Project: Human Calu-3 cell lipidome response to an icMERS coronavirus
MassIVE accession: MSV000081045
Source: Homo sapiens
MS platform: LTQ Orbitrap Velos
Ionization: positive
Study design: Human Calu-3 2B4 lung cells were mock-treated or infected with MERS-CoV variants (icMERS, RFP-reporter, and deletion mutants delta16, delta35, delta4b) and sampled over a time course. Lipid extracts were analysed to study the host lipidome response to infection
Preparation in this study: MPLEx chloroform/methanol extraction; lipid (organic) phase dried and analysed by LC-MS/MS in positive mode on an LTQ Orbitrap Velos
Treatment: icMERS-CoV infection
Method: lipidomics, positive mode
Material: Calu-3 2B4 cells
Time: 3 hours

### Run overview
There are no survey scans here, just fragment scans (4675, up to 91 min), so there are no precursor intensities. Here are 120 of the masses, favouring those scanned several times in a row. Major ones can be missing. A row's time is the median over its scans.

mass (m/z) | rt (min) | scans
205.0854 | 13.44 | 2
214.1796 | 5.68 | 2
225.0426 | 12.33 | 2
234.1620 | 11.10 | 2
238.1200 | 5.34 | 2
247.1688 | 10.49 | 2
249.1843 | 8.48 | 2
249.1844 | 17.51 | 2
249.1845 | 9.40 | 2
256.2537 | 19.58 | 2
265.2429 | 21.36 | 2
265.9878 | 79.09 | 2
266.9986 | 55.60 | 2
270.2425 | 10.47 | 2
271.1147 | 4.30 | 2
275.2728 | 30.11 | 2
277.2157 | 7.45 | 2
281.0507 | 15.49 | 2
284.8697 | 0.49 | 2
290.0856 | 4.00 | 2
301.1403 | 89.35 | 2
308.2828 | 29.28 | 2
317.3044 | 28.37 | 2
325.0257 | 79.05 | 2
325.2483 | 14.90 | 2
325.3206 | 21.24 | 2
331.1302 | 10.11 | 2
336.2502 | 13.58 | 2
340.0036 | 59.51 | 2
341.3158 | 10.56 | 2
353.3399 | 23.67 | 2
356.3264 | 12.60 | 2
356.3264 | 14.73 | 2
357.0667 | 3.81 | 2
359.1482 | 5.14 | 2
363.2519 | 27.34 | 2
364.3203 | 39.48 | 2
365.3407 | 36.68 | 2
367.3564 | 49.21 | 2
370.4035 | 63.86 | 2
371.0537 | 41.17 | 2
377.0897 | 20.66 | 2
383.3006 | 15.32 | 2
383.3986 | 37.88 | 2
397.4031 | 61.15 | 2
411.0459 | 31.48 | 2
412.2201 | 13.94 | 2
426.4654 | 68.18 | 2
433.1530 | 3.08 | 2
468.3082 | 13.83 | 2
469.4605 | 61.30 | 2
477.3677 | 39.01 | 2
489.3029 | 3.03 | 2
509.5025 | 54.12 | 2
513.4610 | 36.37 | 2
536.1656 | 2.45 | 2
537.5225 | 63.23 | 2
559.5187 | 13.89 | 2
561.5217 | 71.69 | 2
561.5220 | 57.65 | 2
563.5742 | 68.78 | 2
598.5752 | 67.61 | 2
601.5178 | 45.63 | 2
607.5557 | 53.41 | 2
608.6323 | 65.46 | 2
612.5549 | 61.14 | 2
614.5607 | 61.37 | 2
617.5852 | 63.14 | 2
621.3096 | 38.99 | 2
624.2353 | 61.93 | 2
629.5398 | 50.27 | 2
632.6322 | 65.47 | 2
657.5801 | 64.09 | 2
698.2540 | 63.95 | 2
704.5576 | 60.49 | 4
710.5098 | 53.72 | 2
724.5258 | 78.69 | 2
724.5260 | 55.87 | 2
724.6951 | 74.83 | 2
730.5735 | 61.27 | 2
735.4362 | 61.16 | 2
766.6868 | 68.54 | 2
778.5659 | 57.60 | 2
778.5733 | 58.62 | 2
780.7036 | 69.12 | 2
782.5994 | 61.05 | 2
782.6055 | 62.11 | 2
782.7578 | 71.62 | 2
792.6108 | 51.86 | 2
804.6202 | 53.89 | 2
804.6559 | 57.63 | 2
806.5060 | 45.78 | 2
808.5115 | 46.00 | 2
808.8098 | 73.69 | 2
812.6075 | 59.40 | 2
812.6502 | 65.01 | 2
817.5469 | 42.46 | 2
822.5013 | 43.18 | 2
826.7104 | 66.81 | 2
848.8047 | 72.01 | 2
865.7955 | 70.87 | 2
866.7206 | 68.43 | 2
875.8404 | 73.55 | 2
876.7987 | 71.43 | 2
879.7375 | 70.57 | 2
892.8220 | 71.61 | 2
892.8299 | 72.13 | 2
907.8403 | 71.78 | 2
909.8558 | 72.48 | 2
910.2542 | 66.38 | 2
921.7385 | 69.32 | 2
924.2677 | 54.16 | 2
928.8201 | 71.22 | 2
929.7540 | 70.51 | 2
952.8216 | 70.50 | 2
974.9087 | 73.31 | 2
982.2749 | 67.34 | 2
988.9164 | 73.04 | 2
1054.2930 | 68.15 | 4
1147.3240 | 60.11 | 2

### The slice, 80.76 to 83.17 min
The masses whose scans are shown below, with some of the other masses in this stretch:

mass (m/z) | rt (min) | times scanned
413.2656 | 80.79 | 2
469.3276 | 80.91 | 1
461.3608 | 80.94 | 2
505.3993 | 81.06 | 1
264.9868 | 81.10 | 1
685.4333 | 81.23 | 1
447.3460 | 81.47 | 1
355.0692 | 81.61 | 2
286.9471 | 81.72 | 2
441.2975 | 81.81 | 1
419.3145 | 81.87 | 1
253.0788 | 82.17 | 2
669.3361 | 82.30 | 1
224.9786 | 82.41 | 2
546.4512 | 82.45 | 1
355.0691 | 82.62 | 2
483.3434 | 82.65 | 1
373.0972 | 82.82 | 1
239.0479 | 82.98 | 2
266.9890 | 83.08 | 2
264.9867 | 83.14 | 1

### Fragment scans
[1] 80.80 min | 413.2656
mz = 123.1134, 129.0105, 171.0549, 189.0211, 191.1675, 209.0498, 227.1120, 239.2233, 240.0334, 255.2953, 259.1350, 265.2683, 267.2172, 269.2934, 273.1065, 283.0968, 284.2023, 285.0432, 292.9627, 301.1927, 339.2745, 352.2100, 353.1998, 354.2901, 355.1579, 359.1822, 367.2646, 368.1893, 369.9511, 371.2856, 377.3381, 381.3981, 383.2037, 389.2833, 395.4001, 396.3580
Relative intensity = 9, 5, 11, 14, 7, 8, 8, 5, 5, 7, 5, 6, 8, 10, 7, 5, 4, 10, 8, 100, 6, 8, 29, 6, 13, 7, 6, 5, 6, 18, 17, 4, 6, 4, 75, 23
Best ion formula, uncertain: C24H38NaO4+. Much of the strong signal is not assigned to this ion.

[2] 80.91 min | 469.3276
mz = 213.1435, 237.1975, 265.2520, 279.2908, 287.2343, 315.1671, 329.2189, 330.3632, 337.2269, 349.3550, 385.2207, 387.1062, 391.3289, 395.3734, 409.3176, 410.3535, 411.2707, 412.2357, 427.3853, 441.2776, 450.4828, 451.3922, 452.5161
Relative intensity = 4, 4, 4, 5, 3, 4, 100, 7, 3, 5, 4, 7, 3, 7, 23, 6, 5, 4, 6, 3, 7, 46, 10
Best ion formula, uncertain: C28H46NaO4+. Another ion of the same compound would help confirm this.

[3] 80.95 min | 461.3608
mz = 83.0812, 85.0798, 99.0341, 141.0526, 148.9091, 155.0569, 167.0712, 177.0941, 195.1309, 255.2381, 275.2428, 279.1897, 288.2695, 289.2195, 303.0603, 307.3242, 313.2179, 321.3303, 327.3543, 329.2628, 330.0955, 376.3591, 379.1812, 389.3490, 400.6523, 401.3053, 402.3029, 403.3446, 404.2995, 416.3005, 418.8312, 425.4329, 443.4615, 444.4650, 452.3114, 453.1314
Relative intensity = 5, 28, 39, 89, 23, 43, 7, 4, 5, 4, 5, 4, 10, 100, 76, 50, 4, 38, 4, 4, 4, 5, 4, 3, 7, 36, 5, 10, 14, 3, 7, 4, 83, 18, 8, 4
Best ion formula, uncertain: C29H49O4+. This scan alone may not settle the call. Much of the strong signal is not assigned to this ion.

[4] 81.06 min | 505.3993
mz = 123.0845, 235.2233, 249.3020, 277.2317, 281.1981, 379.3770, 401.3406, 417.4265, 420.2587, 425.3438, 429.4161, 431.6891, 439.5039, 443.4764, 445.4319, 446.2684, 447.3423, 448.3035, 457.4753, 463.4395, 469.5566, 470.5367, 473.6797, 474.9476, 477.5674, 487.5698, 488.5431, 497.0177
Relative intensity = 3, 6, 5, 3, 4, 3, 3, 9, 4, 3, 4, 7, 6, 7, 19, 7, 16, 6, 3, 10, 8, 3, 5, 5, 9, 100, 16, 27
Best ion formula, uncertain: C30H53N2O4+. This scan alone may not settle the call. Much of the strong signal is not assigned to this ion.

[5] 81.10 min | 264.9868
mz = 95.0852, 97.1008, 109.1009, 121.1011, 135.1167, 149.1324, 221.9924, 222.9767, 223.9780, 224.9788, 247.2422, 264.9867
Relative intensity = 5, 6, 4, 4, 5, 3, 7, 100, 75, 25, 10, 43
Losses from the precursor: C2H2O to 222.9767.

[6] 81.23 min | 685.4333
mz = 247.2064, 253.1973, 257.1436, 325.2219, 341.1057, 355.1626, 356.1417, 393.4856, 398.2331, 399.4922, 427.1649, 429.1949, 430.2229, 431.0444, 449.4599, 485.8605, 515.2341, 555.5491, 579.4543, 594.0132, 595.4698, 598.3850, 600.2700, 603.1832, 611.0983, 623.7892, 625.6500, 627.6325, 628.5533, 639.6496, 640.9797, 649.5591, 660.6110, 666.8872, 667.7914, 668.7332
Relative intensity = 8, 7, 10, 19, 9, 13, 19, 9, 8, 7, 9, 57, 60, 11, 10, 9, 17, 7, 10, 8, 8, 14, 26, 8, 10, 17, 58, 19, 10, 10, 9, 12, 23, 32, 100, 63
Composition C42H63NaO4P+; not identified further. Another ion of the same compound would help confirm this.

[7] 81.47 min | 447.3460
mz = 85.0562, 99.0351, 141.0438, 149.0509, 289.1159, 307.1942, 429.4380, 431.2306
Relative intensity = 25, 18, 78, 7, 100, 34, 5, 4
Best ion formula, uncertain: C28H47O4+. This scan alone may not settle the call. Much of the strong signal is not assigned to this ion.

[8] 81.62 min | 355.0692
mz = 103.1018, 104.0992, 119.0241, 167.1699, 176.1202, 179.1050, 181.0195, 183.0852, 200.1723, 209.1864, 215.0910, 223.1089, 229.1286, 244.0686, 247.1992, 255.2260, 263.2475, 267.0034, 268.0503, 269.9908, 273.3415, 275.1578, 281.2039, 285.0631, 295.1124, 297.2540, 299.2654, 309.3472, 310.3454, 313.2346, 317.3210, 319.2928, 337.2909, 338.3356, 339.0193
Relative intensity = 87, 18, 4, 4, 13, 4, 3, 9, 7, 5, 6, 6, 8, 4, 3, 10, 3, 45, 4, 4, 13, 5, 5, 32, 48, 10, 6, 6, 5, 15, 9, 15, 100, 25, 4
Likely siloxane background ion. This scan alone may not settle the call. (p = 0.93)

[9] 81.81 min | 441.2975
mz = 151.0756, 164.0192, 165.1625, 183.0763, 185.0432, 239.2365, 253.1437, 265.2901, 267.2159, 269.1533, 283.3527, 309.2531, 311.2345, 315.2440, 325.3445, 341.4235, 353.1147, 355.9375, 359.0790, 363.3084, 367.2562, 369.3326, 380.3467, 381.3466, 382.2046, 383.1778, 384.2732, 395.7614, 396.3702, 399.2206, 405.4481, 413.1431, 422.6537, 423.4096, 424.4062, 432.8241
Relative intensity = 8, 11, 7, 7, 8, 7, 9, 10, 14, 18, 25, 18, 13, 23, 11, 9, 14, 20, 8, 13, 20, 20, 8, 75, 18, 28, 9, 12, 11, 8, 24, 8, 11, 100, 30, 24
Best ion formula, uncertain: C26H42NaO4+. Another ion of the same compound would help confirm this. Much of the strong signal is not assigned to this ion.

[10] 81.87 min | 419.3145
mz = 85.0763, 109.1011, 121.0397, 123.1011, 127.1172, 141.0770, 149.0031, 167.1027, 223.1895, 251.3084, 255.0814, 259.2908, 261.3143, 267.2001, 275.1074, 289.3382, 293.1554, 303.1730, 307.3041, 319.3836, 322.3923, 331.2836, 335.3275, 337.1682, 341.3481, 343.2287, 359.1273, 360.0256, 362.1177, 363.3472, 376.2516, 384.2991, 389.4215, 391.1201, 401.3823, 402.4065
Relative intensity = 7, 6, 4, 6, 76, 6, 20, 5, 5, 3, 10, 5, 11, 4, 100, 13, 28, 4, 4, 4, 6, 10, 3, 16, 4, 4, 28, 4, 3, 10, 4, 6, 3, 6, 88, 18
Best ion formula, uncertain: C26H43O4+. This scan alone may not settle the call. Much of the strong signal is not assigned to this ion.

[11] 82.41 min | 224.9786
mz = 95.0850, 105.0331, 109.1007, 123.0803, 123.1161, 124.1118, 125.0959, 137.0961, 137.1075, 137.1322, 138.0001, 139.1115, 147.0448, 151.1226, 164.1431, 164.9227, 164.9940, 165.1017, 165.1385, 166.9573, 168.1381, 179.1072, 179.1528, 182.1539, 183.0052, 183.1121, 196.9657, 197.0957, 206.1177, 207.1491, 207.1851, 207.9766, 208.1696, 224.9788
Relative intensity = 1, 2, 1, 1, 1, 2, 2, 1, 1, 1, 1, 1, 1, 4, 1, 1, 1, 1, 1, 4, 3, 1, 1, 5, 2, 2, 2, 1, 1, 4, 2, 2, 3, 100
No confident match or formula.

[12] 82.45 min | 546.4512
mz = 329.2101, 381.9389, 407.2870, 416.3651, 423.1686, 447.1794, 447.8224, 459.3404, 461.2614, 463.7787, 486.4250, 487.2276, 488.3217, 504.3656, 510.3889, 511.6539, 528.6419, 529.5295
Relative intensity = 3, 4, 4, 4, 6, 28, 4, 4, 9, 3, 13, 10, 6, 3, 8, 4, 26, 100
Best ion formula, uncertain: C34H60NO4+. This scan alone may not settle the call. Much of the strong signal is not assigned to this ion.

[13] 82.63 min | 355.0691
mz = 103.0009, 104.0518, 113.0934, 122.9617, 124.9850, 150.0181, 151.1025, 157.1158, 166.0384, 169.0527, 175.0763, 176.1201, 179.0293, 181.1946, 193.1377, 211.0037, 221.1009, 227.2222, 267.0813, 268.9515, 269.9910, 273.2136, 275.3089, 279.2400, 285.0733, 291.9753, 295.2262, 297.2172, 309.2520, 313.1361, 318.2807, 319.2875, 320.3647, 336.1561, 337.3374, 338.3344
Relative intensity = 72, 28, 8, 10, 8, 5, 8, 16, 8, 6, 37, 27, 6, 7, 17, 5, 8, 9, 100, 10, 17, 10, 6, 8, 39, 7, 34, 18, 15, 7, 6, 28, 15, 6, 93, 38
Likely siloxane background ion. This scan alone may not settle the call. (p = 0.93)

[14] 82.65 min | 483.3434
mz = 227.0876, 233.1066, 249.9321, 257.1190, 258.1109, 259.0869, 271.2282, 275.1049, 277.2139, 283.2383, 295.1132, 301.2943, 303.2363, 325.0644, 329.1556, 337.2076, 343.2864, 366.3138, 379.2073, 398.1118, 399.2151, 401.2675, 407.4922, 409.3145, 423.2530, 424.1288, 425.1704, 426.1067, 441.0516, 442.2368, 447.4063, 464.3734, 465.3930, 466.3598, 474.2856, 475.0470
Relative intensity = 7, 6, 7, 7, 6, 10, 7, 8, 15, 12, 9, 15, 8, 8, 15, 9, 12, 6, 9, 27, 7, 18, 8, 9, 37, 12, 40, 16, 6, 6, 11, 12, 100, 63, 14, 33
Best ion formula, uncertain: C29H48NaO4+. Another ion of the same compound would help confirm this. Much of the strong signal is not assigned to this ion.

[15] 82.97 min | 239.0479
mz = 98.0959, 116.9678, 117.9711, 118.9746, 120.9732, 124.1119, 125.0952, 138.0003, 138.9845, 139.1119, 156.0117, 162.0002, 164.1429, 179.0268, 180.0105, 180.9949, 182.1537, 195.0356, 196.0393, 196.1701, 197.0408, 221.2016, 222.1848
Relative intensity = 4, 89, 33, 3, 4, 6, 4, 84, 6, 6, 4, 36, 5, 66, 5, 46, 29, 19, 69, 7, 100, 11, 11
Losses from the precursor: C2H4O2 to 179.0268.

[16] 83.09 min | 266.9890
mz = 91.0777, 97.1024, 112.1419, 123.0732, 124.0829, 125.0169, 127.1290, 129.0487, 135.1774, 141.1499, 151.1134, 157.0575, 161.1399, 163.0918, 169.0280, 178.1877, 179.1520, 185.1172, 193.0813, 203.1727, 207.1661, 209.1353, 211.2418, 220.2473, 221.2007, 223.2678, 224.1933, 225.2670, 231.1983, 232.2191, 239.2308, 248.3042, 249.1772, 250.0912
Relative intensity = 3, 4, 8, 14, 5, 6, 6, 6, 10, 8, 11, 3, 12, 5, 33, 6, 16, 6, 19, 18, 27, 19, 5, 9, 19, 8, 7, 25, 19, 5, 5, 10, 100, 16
Likely inorganic or metal-containing ion. This scan alone may not settle the call. (p = 0.78)

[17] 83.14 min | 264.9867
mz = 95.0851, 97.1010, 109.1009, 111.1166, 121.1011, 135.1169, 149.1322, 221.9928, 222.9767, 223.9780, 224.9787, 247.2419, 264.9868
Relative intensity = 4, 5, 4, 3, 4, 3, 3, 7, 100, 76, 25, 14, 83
Losses from the precursor: C2H2O to 222.9767.

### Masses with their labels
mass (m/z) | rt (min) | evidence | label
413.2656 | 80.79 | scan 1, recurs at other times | tentatively C24H38NaO4+ (the spectrum may be mixed) (perhaps background, or a peak's tail)
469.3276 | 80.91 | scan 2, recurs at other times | tentatively C28H46NaO4+ (perhaps background, or a peak's tail)
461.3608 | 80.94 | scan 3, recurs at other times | tentatively C29H49O4+ (the spectrum may be mixed) (perhaps background, or a peak's tail)
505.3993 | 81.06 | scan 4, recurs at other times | tentatively C30H53N2O4+ (the spectrum may be mixed) (perhaps background, or a peak's tail)
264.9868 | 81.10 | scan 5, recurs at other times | unassigned (perhaps background, or a peak's tail)
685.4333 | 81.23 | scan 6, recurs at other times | probably C42H63NaO4P+ (perhaps background, or a peak's tail)
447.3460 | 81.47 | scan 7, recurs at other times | tentatively C28H47O4+ (the spectrum may be mixed) (perhaps background, or a peak's tail)
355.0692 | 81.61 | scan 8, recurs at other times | probably a siloxane background ion (perhaps background, or a peak's tail)
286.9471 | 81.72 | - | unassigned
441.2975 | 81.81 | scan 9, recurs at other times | tentatively C26H42NaO4+ (the spectrum may be mixed) (perhaps background, or a peak's tail)
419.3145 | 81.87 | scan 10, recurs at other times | tentatively C26H43O4+ (the spectrum may be mixed) (perhaps background, or a peak's tail)
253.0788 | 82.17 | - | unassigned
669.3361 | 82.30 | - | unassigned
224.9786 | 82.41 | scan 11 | unassigned
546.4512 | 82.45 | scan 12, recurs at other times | tentatively C34H60NO4+ (the spectrum may be mixed) (perhaps background, or a peak's tail)
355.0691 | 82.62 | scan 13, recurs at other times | probably a siloxane background ion (perhaps background, or a peak's tail)
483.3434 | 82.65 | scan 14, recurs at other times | tentatively C29H48NaO4+ (the spectrum may be mixed) (perhaps background, or a peak's tail)
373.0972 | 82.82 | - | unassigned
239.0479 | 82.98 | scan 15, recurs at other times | unassigned (perhaps background, or a peak's tail)
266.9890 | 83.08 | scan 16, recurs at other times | probably an inorganic or metal-containing ion (perhaps background, or a peak's tail)
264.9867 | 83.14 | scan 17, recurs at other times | unassigned (perhaps background, or a peak's tail)